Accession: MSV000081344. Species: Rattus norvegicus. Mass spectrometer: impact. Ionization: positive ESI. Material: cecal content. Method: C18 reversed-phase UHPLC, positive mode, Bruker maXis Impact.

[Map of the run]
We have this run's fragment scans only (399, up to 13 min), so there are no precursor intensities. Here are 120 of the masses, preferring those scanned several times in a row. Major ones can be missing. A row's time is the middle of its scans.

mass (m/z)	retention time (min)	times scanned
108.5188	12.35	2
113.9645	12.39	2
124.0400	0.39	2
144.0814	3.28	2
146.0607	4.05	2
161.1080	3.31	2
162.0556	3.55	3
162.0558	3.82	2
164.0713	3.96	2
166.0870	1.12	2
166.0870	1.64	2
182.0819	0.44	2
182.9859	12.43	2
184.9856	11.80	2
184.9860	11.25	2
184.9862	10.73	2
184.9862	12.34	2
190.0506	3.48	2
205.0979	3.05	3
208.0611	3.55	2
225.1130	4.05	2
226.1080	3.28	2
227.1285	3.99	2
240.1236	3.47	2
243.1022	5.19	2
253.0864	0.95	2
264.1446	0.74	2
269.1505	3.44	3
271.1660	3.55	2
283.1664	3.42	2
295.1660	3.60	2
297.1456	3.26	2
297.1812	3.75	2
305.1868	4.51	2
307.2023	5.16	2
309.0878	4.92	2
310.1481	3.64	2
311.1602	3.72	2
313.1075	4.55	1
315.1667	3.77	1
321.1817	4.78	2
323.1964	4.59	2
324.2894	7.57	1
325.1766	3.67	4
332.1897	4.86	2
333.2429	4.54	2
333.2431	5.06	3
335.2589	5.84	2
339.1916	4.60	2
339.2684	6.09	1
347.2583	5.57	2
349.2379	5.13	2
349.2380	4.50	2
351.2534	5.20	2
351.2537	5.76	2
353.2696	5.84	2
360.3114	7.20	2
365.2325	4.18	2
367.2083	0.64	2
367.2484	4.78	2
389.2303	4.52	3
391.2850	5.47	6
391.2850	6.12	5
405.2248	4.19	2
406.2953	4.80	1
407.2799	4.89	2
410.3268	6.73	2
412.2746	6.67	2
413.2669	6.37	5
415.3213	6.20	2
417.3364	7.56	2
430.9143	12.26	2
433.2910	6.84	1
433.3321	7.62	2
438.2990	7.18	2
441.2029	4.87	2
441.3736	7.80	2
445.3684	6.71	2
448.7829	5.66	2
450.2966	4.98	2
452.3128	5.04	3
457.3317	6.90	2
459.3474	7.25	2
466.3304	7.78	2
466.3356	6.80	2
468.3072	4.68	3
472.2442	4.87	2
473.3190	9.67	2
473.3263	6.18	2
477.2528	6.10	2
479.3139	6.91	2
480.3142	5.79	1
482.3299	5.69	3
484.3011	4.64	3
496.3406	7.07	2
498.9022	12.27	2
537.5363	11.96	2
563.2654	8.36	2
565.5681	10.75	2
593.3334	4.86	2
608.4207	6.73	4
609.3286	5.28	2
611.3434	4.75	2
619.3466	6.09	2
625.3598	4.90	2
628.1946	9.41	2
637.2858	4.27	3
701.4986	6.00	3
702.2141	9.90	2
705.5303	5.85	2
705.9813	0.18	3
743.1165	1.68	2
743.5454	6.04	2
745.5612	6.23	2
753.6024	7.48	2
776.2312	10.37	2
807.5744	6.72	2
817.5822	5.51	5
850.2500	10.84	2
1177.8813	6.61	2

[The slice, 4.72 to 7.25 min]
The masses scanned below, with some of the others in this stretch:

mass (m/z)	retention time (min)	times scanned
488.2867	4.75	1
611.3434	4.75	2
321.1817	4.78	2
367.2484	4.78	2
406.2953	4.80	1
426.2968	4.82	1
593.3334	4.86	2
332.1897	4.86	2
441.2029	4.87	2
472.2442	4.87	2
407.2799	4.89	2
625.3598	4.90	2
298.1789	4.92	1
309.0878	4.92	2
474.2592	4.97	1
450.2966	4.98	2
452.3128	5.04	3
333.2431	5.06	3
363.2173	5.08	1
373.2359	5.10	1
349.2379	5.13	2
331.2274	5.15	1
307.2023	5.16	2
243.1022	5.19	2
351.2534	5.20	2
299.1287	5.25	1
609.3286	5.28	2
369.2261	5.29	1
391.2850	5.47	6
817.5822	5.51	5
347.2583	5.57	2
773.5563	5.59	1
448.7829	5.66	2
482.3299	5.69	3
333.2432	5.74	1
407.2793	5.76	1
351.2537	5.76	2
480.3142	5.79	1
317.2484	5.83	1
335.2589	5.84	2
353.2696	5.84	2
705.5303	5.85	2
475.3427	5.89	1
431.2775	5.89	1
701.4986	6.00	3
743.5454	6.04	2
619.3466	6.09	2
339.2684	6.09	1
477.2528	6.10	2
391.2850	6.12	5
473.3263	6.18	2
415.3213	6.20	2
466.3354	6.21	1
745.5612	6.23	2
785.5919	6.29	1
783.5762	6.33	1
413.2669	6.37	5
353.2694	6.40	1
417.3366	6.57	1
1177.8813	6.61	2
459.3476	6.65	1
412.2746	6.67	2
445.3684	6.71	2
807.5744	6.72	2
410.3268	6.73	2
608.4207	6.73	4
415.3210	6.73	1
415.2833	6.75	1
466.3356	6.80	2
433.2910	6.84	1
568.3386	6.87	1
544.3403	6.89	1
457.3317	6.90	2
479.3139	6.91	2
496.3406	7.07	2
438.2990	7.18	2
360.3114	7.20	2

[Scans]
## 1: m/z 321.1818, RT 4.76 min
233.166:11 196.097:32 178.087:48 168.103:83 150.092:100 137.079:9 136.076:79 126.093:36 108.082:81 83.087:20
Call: C17H25N2O4+; most likely C17H24N2O4 as [M+H]+. No structure assigned. A better scan would help confirm this. Confidence 0.78.
Fragment ions: 83.087 C6H11+; 108.082 C7H10N+; 126.093 C7H12NO+ loss of C10H13NO3; 136.076 C8H10NO+ loss of C9H15NO3; 150.092 C9H12NO+ loss of C8H13NO3; 168.103 C9H14NO2+ loss of C8H11NO2; 178.087 C10H12NO2+ loss of C7H13NO2; 196.097 C10H14NO3+ loss of C7H11NO; 233.166 C14H21N2O+ loss of C3H4O3

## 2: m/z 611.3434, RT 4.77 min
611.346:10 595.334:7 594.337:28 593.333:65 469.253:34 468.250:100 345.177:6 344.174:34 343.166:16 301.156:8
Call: C33H47N4O7+; most likely C33H46N4O7 as [M+H]+. No structure assigned. Confidence 0.99. Likely class: Tetrapyrroles and derivatives.
Ranked candidates for C33H46N4O7 [M+H]+: CCC1C(C=C2NC(Cc3[nH]c(CC4NC(=O)C(C(C)O)=C4C)c(C)c3CCC(=O)O)=C(CCC(=O)O)C2C)NC(=O)C1C, p=0.06; CC=C1C(O)NC(Cc2[nH]c(C=c3[nH]c(=C(O)C4NC(=O)C(C)C4CC)c(C)c3CCC(=O)O)c(CCC(=O)O)c2C)C1C, p=0.06; other, p=0.88
Fragment ions: 301.156 C17H21N2O3+; 344.174 C16H26NO7+; 468.250 C26H34N3O5+ loss of C7H13NO2; 593.333 C33H45N4O6+ loss of H2O; 611.346 precursor

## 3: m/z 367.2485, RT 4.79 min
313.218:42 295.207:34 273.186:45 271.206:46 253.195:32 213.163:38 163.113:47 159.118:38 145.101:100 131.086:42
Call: C21H35O5+; most likely C21H34O5 as [M+H]+. No structure assigned. Confidence 0.99. Likely class: Steroids and steroid derivatives.
Ranked candidates for C21H34O5 [M+H]+: CC12CCC(O)CC1CCC1C2C(O)CC2(C)C1CCC2(O)C(=O)CO, p=0.28; CC(=O)C1C(O)CC2C3CC(O)C4(O)CC(O)CCC4(C)C3CCC21C, p=0.04; CC(=O)C1(O)C(O)CC2C3CC(O)C4CC(O)CCC4(C)C3CCC21C (in silico), p=0.03; other, p=0.65
Fragment ions: 131.086 C10H11+; 145.101 C11H13+; 159.118 C12H15+; 163.113 C11H15O+; 253.195 C19H25+; 271.206 C19H27O+; 273.186 C18H25O2+; 295.207 C21H27O+; 313.218 C21H29O2+ loss of 3 H2O

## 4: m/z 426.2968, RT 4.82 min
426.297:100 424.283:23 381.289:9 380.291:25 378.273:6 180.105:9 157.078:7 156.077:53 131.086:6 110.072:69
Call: Losses from the precursor: CH2O2 to 380.291. Candidate ion formulas, none certain: C22H40N3O5+, score 0.69. Top candidate: [M+H]+ of C22H39N3O5. If C22H40N3O5+: fragment formulas: 380.291 C21H38N3O3+, 156.077 C6H10N3O2+, 131.086 C10H11+, 110.072 C5H8N3+. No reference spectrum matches.

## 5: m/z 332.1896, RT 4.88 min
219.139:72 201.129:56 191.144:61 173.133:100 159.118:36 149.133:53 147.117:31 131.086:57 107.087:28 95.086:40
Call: Ion formula probably C16H30NO4S+. A better scan would help confirm this. Confidence 0.86.
Fragment ions: 95.086 C7H11+; 107.087 C8H11+; 131.086 C10H11+; 147.117 C11H15+; 149.133 C11H17+ loss of C5H13NO4S; 159.118 C12H15+; 173.133 C13H17+; 191.144 C13H19O+; 201.129 C14H17O+; 219.139 C14H19O2+

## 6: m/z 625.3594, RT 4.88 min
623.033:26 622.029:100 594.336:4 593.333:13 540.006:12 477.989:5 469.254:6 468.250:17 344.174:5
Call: The ion is C34H49N4O7+. A better scan would help confirm this. Some main peaks are unassigned, so the spectrum may be mixed.

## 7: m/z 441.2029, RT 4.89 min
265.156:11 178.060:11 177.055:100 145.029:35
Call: C24H28N2O6, [M+H]+: Diferuloyl putrescine or an isomer (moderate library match). COc1cc(C=CC(=O)NCCCCNC(=O)C=Cc2ccc(O)c(OC)c2)ccc1O.
Fragment ions: 145.029 C9H5O2+; 177.055 C10H9O3+; 265.156 C14H21N2O3+ loss of C10H8O3

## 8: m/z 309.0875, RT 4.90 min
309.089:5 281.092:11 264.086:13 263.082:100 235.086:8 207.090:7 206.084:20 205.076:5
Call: Likely Flazin, O=C(O)c1cc2c([nH]c3ccccc32)c(-c2ccc(CO)o2)n1 (C17H12N2O4, [M+H]+). Confidence 0.81.
Ranked candidates for C17H12N2O4 [M+H]+: Flazin, O=C(O)c1cc2c([nH]c3ccccc32)c(-c2ccc(CO)o2)n1, p=0.81; other, p=0.19
Fragment ions: 205.076 C14H9N2+ loss of C3H4O4; 235.086 C15H11N2O+ loss of C2H2O3; 263.082 C16H11N2O2+ loss of CH2O2; 281.092 C16H13N2O3+ loss of CO; 309.089 precursor

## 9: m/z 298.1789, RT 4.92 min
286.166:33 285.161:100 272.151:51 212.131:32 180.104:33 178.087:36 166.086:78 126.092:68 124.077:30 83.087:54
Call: By mass alone: 83.087 C6H11+. Formula: undetermined. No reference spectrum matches.

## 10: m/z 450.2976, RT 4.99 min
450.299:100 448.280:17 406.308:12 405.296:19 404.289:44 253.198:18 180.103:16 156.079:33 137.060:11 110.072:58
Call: Ion formula probably C24H40N3O5+. A better scan would help confirm this. Confidence 0.74.
Fragment ions: 110.072 C5H8N3+; 137.060 C8H9O2+; 180.103 C10H14NO2+; 253.198 C19H25+ loss of C5H15N3O5; 406.308 C23H40N3O3+ loss of CO2; 450.299 precursor

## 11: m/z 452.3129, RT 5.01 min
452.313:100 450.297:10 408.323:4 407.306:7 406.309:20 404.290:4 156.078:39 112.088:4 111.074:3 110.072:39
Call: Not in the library, but it fragments like FA 18:2 amide of histidine offset by +34.0055 = +H2O2. So [M+H]+ of C24H41N3O5. Treat the relationship as a lead only.
Fragment ions: 110.072 C5H8N3+; 112.088 C5H10N3+; 156.078 C6H10N3O2+; 406.309 C23H40N3O3+ loss of CH2O2; 452.313 precursor

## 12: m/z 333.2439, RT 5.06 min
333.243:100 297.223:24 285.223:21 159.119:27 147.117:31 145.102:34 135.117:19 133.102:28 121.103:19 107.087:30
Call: The ion is C21H33O3+. Confidence 1.00.
Ranked candidates: Alfaxalone, CC(=O)C1CCC2C3CCC4CC(O)CCC4(C)C3C(=O)CC12C as [M+H]+, p=0.24; Tetrahydrocorticosterone, CC12CC(O)C3C(CCC4CC(O)CCC43C)C1CCC2C(=O)CO as [M+H-H2O]+, p=0.10; 5beta-dihydrodeoxycorticosterone, CC12CCC(=O)CC1CCC1C2CCC2(C)C(C(=O)CO)CCC12 as [M+H]+, p=0.09; Tetrahydrodeoxycortisol, CC12CCC(O)CC1CCC1C2CCC2(C)C1CCC2(O)C(=O)CO as [M+H-H2O]+, p=0.05; Pregnanetriolone, CC(O)C1(O)CCC2C3CCC4CC(O)CCC4(C)C3C(=O)CC21C as [M+H-H2O]+, p=0.03; other, p=0.49
Fragment ions: 107.087 C8H11+; 121.103 C9H13+; 133.102 C10H13+; 135.117 C10H15+ loss of C11H18O3; 145.102 C11H13+ loss of C10H20O3; 147.117 C11H15+ loss of C10H18O3; 159.119 C12H15+ loss of C9H18O3; 285.223 C20H29O+ loss of CH4O2; 297.223 C21H29O+ loss of 2 H2O; 333.243 precursor

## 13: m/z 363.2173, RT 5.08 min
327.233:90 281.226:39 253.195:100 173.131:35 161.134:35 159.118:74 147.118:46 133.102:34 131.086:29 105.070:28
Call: C21H31O5+; most likely C21H30O5 as [M+H]+. No structure assigned. A better scan would help confirm this. Confidence 0.71.
Fragment ions: 105.070 C8H9+; 131.086 C10H11+; 133.102 C10H13+; 147.118 C11H15+; 159.118 C12H15+; 161.134 C12H17+; 253.195 C19H25+ loss of C2H6O5

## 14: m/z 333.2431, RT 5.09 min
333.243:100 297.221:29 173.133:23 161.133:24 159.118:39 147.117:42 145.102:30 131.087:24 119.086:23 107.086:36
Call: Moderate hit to Alfaxalone, C12(C)CCC(O)CC1CCC1C3CCC(C(C)=O)C3(C)CC(=O)C12; C21H32O3 as [M+H]+. The formula is firmer than the structure.
Fragment ions: 107.086 C8H11+; 119.086 C9H11+; 131.087 C10H11+; 145.102 C11H13+ loss of C10H20O3; 147.117 C11H15+ loss of C10H18O3; 159.118 C12H15+ loss of C9H18O3; 173.133 C13H17+ loss of C8H16O3; 297.221 C21H29O+ loss of 2 H2O; 333.243 precursor

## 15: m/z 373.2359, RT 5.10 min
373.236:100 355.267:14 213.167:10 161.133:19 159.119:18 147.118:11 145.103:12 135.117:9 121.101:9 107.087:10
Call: Ion formula probably C21H34NaO4+. A better scan would help confirm this. Confidence 0.79.
Ranked candidates for C21H34O4 [M+Na]+: Tetrahydrocorticosterone, CC12CC(O)C3C(CCC4CC(O)CCC43C)C1CCC2C(=O)CO, p=0.16; other, p=0.84
Fragment ions: 107.087 C8H11+; 121.101 C9H13+; 145.103 C11H13+; 147.118 C11H15+; 159.119 C12H15+; 161.133 C12H17+; 213.167 C16H21+; 373.236 precursor

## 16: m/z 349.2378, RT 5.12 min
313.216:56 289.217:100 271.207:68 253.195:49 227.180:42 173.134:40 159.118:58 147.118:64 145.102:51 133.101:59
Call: [M+H]+ of C21H32O4; best candidate, uncertain: CC(=O)C1(O)CCC2C3CCC4CC(O)CCC4(C)C3C(=O)CC21C. Confidence 0.51.
Ranked candidates for C21H32O4 [M+H]+: CC(=O)C1(O)CCC2C3CCC4CC(O)CCC4(C)C3C(=O)CC21C, p=0.51; CC(=O)C1(O)CCC2C3CC(=O)C4CC(O)CCC4(C)C3CCC21C, p=0.15; CC12CCC(=O)CC1CCC1C2CCC2(C)C1CCC2(O)CC(=O)O, p=0.09; other, p=0.25
Fragment ions: 133.101 C10H13+; 145.102 C11H13+; 147.118 C11H15+; 159.118 C12H15+ loss of C9H18O4; 173.134 C13H17+ loss of C8H16O4; 227.180 C17H23+ loss of C4H10O4; 253.195 C19H25+; 271.207 C19H27O+ loss of C2H6O3; 289.217 C19H29O2+ loss of C2H4O2; 313.216 C21H29O2+ loss of 2 H2O

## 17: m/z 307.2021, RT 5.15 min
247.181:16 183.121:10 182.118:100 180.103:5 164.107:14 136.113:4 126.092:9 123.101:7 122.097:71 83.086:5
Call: Ion formula probably C17H27N2O3+. Confidence 0.51.
Fragment ions: 83.086 C6H11+; 122.097 C8H12N+ loss of C9H15NO3; 126.092 C7H12NO+ loss of C10H15NO2; 136.113 C9H14N+ loss of C8H13NO3; 164.107 C10H14NO+ loss of C7H13NO2; 180.103 C10H14NO2+ loss of C7H13NO; 182.118 C10H16NO2+ loss of C7H11NO; 247.181 C15H23N2O+ loss of C2H4O2

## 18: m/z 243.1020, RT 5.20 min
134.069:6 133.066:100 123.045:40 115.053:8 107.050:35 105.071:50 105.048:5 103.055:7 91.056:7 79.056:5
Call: Equol, C15H14O3, [M+H]+, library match (level 2). SMILES Oc1ccc(C2COc3cc(O)ccc3C2)cc1.
Fragment ions: 103.055 C8H7+ loss of C7H8O3; 105.071 C8H9+ loss of C7H6O3; 107.050 C7H7O+ hydroxybenzyl; 123.045 C7H7O2+ loss of C8H8O; 133.066 C9H9O+ loss of C6H6O2

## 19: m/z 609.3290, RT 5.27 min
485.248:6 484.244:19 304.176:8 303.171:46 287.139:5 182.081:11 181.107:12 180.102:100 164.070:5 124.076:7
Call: C33H45N4O7+; most likely C33H44N4O7 as [M+H]+. No structure assigned. Confidence 0.87.
Fragment ions: 124.076 C7H10NO+; 180.102 C10H14NO2+; 182.081 C9H12NO3+; 303.171 C17H23N2O3+; 484.244 C26H34N3O6+ loss of C7H11NO

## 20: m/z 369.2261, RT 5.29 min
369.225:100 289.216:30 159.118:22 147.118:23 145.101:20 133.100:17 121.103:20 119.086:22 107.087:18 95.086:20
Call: C18H34NaO6+; most likely C18H34O6 as [M+Na]+. No structure assigned. Another ion of the same compound would help confirm this. Confidence 0.83.
Fragment ions: 95.086 C7H11+; 107.087 C8H11+; 119.086 C9H11+; 121.103 C9H13+; 145.101 C11H13+; 147.118 C11H15+; 159.118 C12H15+; 289.216 C17H30NaO2+ loss of CH4O4

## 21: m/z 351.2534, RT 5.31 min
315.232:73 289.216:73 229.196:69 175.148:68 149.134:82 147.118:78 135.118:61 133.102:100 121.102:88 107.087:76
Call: C21H35O4+; most likely C21H34O4 as [M+H]+. No structure assigned. Confidence 0.91.
Ranked candidates for C21H34O4 [M+H]+: CC12CCC(O)CC1CCC1C2CCC2(C)C1CCC2(O)CC(=O)O, p=0.25; Tetrahydrodeoxycortisol, CC12CCC(O)CC1CCC1C2CCC2(C)C1CCC2(O)C(=O)CO, p=0.08; Tetrahydrocorticosterone, CC12CC(O)C3C(CCC4CC(O)CCC43C)C1CCC2C(=O)CO, p=0.05; Pregnanetriolone, CC(O)C1(O)CCC2C3CCC4CC(O)CCC4(C)C3C(=O)CC21C, p=0.04; COCOC1(C)CCC2C3CCC4CC(=O)OCC4(C)C3CCC21C, p=0.03; other, p=0.55
Fragment ions: 107.087 C8H11+; 121.102 C9H13+; 133.102 C10H13+; 135.118 C10H15+; 147.118 C11H15+; 149.134 C11H17+; 175.148 C13H19+ loss of C8H16O4; 229.196 C17H25+ loss of C4H10O4; 289.216 C19H29O2+ loss of C2H6O2; 315.232 C21H31O2+ loss of 2 H2O

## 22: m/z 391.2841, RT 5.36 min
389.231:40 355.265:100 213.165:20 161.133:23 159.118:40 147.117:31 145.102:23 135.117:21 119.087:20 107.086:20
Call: C24H39O4+; most likely C24H38O4 as [M+H]+. No structure assigned. Confidence 0.78.
Ranked candidates: CC(CCC(=O)O)C1CCC2C3CC(=O)C4CC(O)CCC4(C)C3CCC12C as [M+H]+, p=0.16; 3beta,7beta-Dihydroxychol-5-en-24-oic Acid, CC(CCC(=O)O)C1CCC2C3C(O)C=C4CC(O)CCC4(C)C3CCC12C as [M+H]+, p=0.06; Muricholic acid, CC(CCC(=O)O)C1CCC2C3C(O)C(O)C4CC(O)CCC4(C)C3CCC12C as [M+H-H2O]+, p=0.04; 12alpha-hydroxy-3-oxo-5beta-cholan-24-oate, CC(CCC(=O)O)C1CCC2C3CCC4CC(=O)CCC4(C)C3CC(O)C12C as [M+H]+, p=0.04; other, p=0.70
Fragment ions: 107.086 C8H11+; 119.087 C9H11+; 135.117 C10H15+; 145.102 C11H13+; 147.117 C11H15+; 159.118 C12H15+; 161.133 C12H17+; 213.165 C16H21+ loss of C8H18O4; 355.265 C24H35O2+ loss of 2 H2O

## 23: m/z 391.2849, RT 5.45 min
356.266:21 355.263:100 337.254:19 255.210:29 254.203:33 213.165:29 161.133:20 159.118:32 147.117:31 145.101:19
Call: C24H39O4+; most likely C24H38O4 as [M+H]+. No structure assigned. Confidence 0.80.
Ranked candidates: CC(CCC(=O)O)C1CCC2C3CC(=O)C4CC(O)CCC4(C)C3CCC12C as [M+H]+, p=0.16; 3beta,7beta-Dihydroxychol-5-en-24-oic Acid, CC(CCC(=O)O)C1CCC2C3C(O)C=C4CC(O)CCC4(C)C3CCC12C as [M+H]+, p=0.06; Muricholic acid, CC(CCC(=O)O)C1CCC2C3C(O)C(O)C4CC(O)CCC4(C)C3CCC12C as [M+H-H2O]+, p=0.04; 12alpha-hydroxy-3-oxo-5beta-cholan-24-oate, CC(CCC(=O)O)C1CCC2C3CCC4CC(=O)CCC4(C)C3CC(O)C12C as [M+H]+, p=0.04; other, p=0.70
Fragment ions: 145.101 C11H13+; 147.117 C11H15+; 159.118 C12H15+; 161.133 C12H17+; 213.165 C16H21+ loss of C8H18O4; 255.210 C19H27+ loss of C5H12O4; 337.254 C24H33O+ loss of 3 H2O; 355.263 C24H35O2+ loss of 2 H2O

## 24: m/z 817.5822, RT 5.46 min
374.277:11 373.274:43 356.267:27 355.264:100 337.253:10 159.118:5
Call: The ion is C48H81O10+. Confidence 1.00. Likely class: Steroids and steroid derivatives.
Fragment ions: 159.118 C12H15+; 337.253 C24H33O+; 355.264 C24H35O2+; 373.274 C24H37O3+

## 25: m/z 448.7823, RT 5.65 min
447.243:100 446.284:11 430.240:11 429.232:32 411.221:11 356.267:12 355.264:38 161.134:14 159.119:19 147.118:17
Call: By mass alone: 161.134 C12H17+. Formula: undetermined. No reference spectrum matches.

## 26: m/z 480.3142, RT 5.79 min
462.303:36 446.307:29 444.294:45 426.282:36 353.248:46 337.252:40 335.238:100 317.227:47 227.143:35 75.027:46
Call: Likely CSCCNC(=O)CCC(C)C1CCC2C3C(=O)CC4CC(O)CCC4(C)C3CC(O)C12C (C27H45NO4S, [M+H]+). Confidence 0.72.
Ranked candidates for C27H45NO4S [M+H]+: CSCCNC(=O)CCC(C)C1CCC2C3C(=O)CC4CC(O)CCC4(C)C3CC(O)C12C, p=0.72; other, p=0.28
Fragment ions: 75.027 C3H7S+; 227.143 C16H19O+; 317.227 C24H29+; 335.238 C24H31O+; 337.252 C24H33O+; 353.248 C24H33O2+; 444.294 C27H42NO2S+ loss of 2 H2O; 462.303 C27H44NO3S+ loss of H2O

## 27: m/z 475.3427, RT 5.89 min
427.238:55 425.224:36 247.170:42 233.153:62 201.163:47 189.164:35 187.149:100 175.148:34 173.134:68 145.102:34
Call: C29H47O5+; most likely C29H46O5 as [M+H]+. No structure assigned. Confidence 0.90. Likely class: Prenol lipids.
Fragment ions: 145.102 C11H13+; 173.134 C13H17+; 175.148 C13H19+; 187.149 C14H19+; 189.164 C14H21+; 201.163 C15H21+; 233.153 C15H21O2+; 247.170 C16H23O2+

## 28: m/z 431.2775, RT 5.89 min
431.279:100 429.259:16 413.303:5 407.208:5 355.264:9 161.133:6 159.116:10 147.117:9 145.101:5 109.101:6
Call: Ion formula probably C24H40NaO5+. Confidence 0.81.
Fragment ions: 147.117 C11H15+; 161.133 C12H17+; 431.279 precursor

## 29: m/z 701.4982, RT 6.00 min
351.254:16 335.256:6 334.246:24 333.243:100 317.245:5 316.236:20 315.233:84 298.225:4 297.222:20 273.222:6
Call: Ion formula probably C42H69O8+. Confidence 0.78.
Fragment ions: 273.222 C19H29O+; 297.222 C21H29O+; 315.233 C21H31O2+; 333.243 C21H33O3+; 351.254 C21H35O4+

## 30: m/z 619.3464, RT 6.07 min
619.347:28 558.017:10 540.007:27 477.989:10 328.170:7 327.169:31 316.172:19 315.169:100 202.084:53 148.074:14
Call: Likely Stercobilinogen, CCC1C(=O)NC(Cc2[nH]c(Cc3[nH]c(CC4NC(=O)C(C)C4CC)c(C)c3CCC(=O)O)c(CCC(=O)O)c2C)C1C (C33H48N4O6, [M+Na]+). Confidence 0.71.
Ranked candidates for C33H48N4O6 [M+Na]+: Stercobilinogen, CCC1C(=O)NC(Cc2[nH]c(Cc3[nH]c(CC4NC(=O)C(C)C4CC)c(C)c3CCC(=O)O)c(CCC(=O)O)c2C)C1C, p=0.71; other, p=0.29

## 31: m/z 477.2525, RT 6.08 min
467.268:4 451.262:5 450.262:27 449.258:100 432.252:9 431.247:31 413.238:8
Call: Losses from the precursor: CO to 449.258, CH2O2 to 431.247. Formula: undetermined. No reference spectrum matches.

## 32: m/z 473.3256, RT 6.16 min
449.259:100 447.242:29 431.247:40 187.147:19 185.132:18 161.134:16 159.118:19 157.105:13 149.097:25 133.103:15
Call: Ion formula probably C29H45O5+.

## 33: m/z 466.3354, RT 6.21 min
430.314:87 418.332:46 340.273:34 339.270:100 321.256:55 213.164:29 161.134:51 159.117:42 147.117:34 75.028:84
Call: [M+H]+ of C27H47NO3S; a weak lead is CSCCNC(=O)CCC(C)C1CCC2C3CCC4CC(O)CCC4(C)C3CC(O)C12C or something close to it. Confidence 0.52.
Ranked candidates for C27H47NO3S [M+H]+: CSCCNC(=O)CCC(C)C1CCC2C3CCC4CC(O)CCC4(C)C3CC(O)C12C, p=0.33; CSCCNC(=O)CCC(C)C1CCC2C3C(O)CC4CC(O)CCC4(C)C3CCC12C, p=0.06; other, p=0.61
Fragment ions: 75.028 C3H7S+; 147.117 C11H15+; 159.117 C12H15+; 161.134 C12H17+; 213.164 C16H21+; 321.256 C24H33+; 339.270 C24H35O+; 418.332 C26H44NO3+ loss of CH4S; 430.314 C27H44NOS+ loss of 2 H2O

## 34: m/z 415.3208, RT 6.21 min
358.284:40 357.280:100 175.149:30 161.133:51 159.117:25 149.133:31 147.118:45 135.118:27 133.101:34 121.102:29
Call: [M+H-2H2O]+ of C27H46O5; a weak lead is CC(CCC(=O)OCCCO)C1CCC2C3CCC4CC(O)CCC4(C)C3CC(O)C12C or something close to it. Confidence 0.61.
Ranked candidates: CC(CCC(=O)OCCCO)C1CCC2C3CCC4CC(O)CCC4(C)C3CC(O)C12C as [M+H-2H2O]+, p=0.26; CC(CCC(=O)OCCCO)C1CCC2C3C(O)CC4CC(O)CCC4(C)C3CCC12C as [M+H-2H2O]+, p=0.14; C=CCOC(=O)CCC(C)C1CCC2C3CCC4CC(O)CCC4(C)C3CC(O)C12C as [M+H-H2O]+, p=0.07; COCCOC(=O)CCC(C)C1CCC2C3CCC4CC(O)CCC4(C)C3CC(O)C12C as [M+H-2H2O]+, p=0.03; other, p=0.50
Fragment ions: 121.102 C9H13+; 133.101 C10H13+; 135.118 C10H15+; 147.118 C11H15+; 149.133 C11H17+; 159.117 C12H15+; 161.133 C12H17+; 175.149 C13H19+; 357.280 C24H37O2+ loss of C3H6O

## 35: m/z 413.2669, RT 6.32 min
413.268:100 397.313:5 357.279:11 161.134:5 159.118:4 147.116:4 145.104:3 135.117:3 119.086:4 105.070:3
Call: Ion formula probably C24H38NaO4+. Confidence 0.84. Likely class: Steroids and steroid derivatives.
Ranked candidates for C24H38O4 [M+Na]+: Apocholic acid, CC(CCC(=O)O)C1CCC2=C3CCC4CC(O)CCC4(C)C3CC(O)C21C, p=0.11; 3beta,6beta-Dihydroxychol-4-en-24-oic Acid, CC(CCC(=O)O)C1CCC2C3CC(O)C4=CC(O)CCC4(C)C3CCC12C, p=0.06; 3alpha,7beta-Dihydroxy-5beta-chol-22-en-24-oic Acid, CC(C=CC(=O)O)C1CCC2C3C(O)CC4CC(O)CCC4(C)C3CCC12C, p=0.04; other, p=0.79
Fragment ions: 105.070 C8H9+; 119.086 C9H11+; 135.117 C10H15+; 159.118 C12H15+; 161.134 C12H17+; 413.268 precursor

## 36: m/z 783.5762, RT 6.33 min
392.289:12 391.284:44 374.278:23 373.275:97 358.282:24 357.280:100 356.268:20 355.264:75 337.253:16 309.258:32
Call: Ion formula probably C48H79O8+. Confidence 0.59.
Ranked candidates for C48H78O8 [M+H]+: CC(CCC(=O)OC1CCC2(C)C(C1)CC(O)C1C2CC(O)C2(C)C(C(C)CCC(=O)O)CCC12)C1CCC2C3CCC4CC(O)CCC4(C)C3CC(O)C12C, p=0.29; CC(CCC(=O)O)C1CCC2C3C(O)CC4CC(OC(=O)CCC(C)C5CCC6C7C(O)CC8CC(O)CCC8(C)C7CC(O)C56C)CCC4(C)C3CCC12C, p=0.14; CC(CCC(=O)OC1CCC2(C)C(C1)CC(O)C1C2CC(O)C2(C)C(C(C)CCC(=O)O)CCC12)C1CCC2C3C(O)CC4CC(O)CCC4(C)C3CCC12C, p=0.04; other, p=0.53
Fragment ions: 309.258 C23H33+; 337.253 C24H33O+; 355.264 C24H35O2+; 357.280 C24H37O2+; 373.275 C24H37O3+; 391.284 C24H39O4+

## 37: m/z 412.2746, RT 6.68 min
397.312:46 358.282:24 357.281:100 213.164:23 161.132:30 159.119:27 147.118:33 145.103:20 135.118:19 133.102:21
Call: By mass alone: 147.118 C11H15+, 135.118 C10H15+, 133.102 C10H13+. Formula: undetermined. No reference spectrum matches.

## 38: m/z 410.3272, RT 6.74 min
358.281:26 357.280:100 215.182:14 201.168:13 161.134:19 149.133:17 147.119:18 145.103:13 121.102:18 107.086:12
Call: [M+NH4]+ of C24H40O4. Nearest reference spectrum Deoxycholic acid, C12CCC3C(CC(O)C4(C)C(C(C)CCC(=O)O)CCC34)C1(C)CCC(O)C2; the fit is partial, so an isomer is as likely. Alternative with the same formula: ChenoDeoxyCholic acid (CC(CCC(=O)O)C1CCC2C3C(O)CC4CC(O)CCC4(C)C3CCC12C).
Fragment ions: 107.086 C8H11+; 121.102 C9H13+; 145.103 C11H13+; 147.119 C11H15+; 149.133 C11H17+; 161.134 C12H17+; 215.182 C16H23+; 357.280 C24H37O2+ loss of 2 H2O + NH3

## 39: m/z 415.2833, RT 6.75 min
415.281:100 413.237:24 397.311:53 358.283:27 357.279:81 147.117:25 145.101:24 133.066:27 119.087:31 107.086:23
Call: Appears at about the same time as scan 38, and the two masses fit one molecule, C24H40O4, as [M+NH4]+ there and [M+Na]+ here. So this ion is probably C24H40NaO4+.
Ranked candidates for C24H40O4 [M+Na]+: Deoxycholic acid, CC(CCC(=O)O)C1CCC2C3CCC4CC(O)CCC4(C)C3CC(O)C12C, p=0.07; ChenoDeoxyCholic acid, CC(CCC(=O)O)C1CCC2C3C(O)CC4CC(O)CCC4(C)C3CCC12C, p=0.04; other, p=0.89
Fragment ions: 107.086 C8H11+; 119.087 C9H11+; 133.066 C9H9O+; 145.101 C11H13+; 147.117 C11H15+; 415.281 precursor

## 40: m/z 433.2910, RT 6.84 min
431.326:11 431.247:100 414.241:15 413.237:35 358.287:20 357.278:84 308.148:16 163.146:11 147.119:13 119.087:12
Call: Ion formula probably C24H42NaO5+. Another ion of the same compound would help confirm this.

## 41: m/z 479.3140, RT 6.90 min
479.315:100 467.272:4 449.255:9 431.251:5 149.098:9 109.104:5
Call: Ion formula probably C24H48O7P+. May be an in-source fragment.

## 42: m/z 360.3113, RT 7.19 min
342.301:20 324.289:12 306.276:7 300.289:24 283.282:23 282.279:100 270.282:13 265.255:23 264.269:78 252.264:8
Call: A weak lead: Cer 20:0;O3, C20H41NO4, [M+H]+. Confidence 0.68.
Fragment ions: 264.269 C18H34N+; 265.255 C18H33O+; 270.282 C17H36NO+ loss of C3H6O3; 282.279 C18H36NO+ loss of C2H6O3; 300.289 C18H38NO2+ loss of C2H4O2; 324.289 C20H38NO2+ loss of 2 H2O; 342.301 C20H40NO3+ loss of H2O

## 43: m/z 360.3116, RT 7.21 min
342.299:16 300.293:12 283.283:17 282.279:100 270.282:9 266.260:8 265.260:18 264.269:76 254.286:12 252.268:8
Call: A weak lead: Cer 20:0;O3, C20H41NO4, [M+H]+. Confidence 0.67.
Fragment ions: 252.268 C17H34N+ loss of C3H8O4; 254.286 C17H36N+ loss of C3H6O4; 264.269 C18H34N+; 270.282 C17H36NO+ loss of C3H6O3; 282.279 C18H36NO+ loss of C2H6O3; 300.293 C18H38NO2+ loss of C2H4O2; 342.299 C20H40NO3+ loss of H2O

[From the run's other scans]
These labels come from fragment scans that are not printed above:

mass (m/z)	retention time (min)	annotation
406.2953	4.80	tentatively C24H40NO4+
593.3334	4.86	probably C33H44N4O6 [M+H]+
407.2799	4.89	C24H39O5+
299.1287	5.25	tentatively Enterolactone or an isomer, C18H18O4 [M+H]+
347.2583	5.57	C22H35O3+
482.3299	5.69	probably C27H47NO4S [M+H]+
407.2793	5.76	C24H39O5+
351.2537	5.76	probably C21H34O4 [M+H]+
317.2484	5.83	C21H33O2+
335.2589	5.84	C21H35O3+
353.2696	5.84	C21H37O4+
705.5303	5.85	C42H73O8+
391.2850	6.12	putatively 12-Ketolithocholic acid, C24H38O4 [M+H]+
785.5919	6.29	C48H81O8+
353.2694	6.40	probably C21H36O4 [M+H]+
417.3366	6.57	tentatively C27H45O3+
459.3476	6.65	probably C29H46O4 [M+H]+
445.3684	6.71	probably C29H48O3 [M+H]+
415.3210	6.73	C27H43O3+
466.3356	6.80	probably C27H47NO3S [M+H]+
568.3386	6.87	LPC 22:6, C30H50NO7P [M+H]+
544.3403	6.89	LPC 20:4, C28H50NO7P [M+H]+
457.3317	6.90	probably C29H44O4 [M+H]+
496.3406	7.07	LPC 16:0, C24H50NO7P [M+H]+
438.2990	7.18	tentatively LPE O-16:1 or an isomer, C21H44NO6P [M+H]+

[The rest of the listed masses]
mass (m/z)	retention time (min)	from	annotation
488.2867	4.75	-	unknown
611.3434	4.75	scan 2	probably C33H46N4O7 [M+H]+
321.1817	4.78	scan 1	probably C17H24N2O4 [M+H]+
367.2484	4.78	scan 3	probably C21H34O5 [M+H]+
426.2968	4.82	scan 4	unknown
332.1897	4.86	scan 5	tentatively C16H30NO4S+
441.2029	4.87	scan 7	tentatively Diferuloyl putrescine or an isomer, C24H28N2O6 [M+H]+
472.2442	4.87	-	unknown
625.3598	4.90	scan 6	probably C34H49N4O7+ (the spectrum may be mixed)
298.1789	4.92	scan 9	unknown
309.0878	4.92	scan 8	likely Flazin, C17H12N2O4 [M+H]+
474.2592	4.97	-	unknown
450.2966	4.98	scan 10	tentatively C24H40N3O5+
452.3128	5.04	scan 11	probably C24H41N3O5 [M+H]+
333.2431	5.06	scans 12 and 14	tentatively Alfaxalone or an isomer, C21H32O3 [M+H]+
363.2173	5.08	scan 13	probably C21H30O5 [M+H]+
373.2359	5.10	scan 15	tentatively C21H34NaO4+
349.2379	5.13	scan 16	tentatively CC(=O)C1(O)CCC2C3CCC4CC(O)CCC4(C)C3C(=O)CC21C, C21H32O4 [M+H]+
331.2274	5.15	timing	probably [M+H-H2O]+ of the molecule that gives 349.2379 (C21H32O4)
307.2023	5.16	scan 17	tentatively C17H27N2O3+
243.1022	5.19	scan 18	putatively Equol, C15H14O3 [M+H]+
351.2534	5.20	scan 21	probably C21H34O4 [M+H]+
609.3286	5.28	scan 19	probably C33H44N4O7 [M+H]+
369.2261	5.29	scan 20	probably C18H34O6 [M+Na]+
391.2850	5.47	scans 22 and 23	probably C24H38O4 [M+H]+
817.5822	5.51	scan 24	C48H81O10+
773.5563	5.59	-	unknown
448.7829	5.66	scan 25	unknown
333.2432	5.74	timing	probably [M+H-H2O]+ of the molecule that gives 351.2537 (C21H34O4)
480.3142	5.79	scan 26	likely CSCCNC(=O)CCC(C)C1CCC2C3C(=O)CC4CC(O)CCC4(C)C3CC(O)C12C, C27H45NO4S [M+H]+
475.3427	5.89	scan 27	probably C29H46O5 [M+H]+
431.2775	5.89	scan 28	tentatively C24H40NaO5+
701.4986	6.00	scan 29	tentatively C42H69O8+
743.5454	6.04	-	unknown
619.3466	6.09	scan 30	likely Stercobilinogen, C33H48N4O6 [M+Na]+
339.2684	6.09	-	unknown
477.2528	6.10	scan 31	unknown
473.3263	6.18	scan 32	tentatively C29H45O5+
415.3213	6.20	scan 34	tentatively CC(CCC(=O)OCCCO)C1CCC2C3CCC4CC(O)CCC4(C)C3CC(O)C12C or an isomer, C27H46O5 [M+H-2H2O]+
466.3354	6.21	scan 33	tentatively CSCCNC(=O)CCC(C)C1CCC2C3CCC4CC(O)CCC4(C)C3CC(O)C12C or an isomer, C27H47NO3S [M+H]+
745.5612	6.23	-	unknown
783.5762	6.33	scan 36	tentatively C48H79O8+
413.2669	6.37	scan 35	tentatively C24H38NaO4+
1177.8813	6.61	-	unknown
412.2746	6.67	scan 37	unknown
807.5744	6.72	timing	probably [2M+Na]+ of the molecule that gives 410.3268 (tentatively Deoxycholic acid or an isomer)
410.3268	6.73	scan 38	tentatively Deoxycholic acid or an isomer, C24H40O4 [M+NH4]+
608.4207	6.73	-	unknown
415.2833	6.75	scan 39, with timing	probably [M+Na]+ of the molecule that gives 410.3268 (tentatively Deoxycholic acid or an isomer)
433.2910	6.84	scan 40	tentatively C24H42NaO5+
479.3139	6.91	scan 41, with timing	tentatively C24H48O7P+, though it may just be [M+Na]+ of the molecule that gives 457.3317 (C29H44O4)
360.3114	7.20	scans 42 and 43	tentatively Cer 20:0;O3, C20H41NO4 [M+H]+

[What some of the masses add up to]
- At 5.13 min, 2 masses probably come from one molecule, tentatively CC(=O)C1(O)CCC2C3CCC4CC(O)CCC4(C)C3C(=O)CC21C (C21H32O4): 349.2379 [M+H]+ and 331.2274 [M+H-H2O]+.
- At 5.76 min, 2 masses probably come from one molecule, C21H34O4: 351.2537 [M+H]+ and 333.2432 [M+H-H2O]+.
- At 6.73 min, 3 masses probably come from one molecule, tentatively Deoxycholic acid or an isomer (C24H40O4): 410.3268 [M+NH4]+, 415.2833 [M+Na]+ and 807.5744 [2M+Na]+.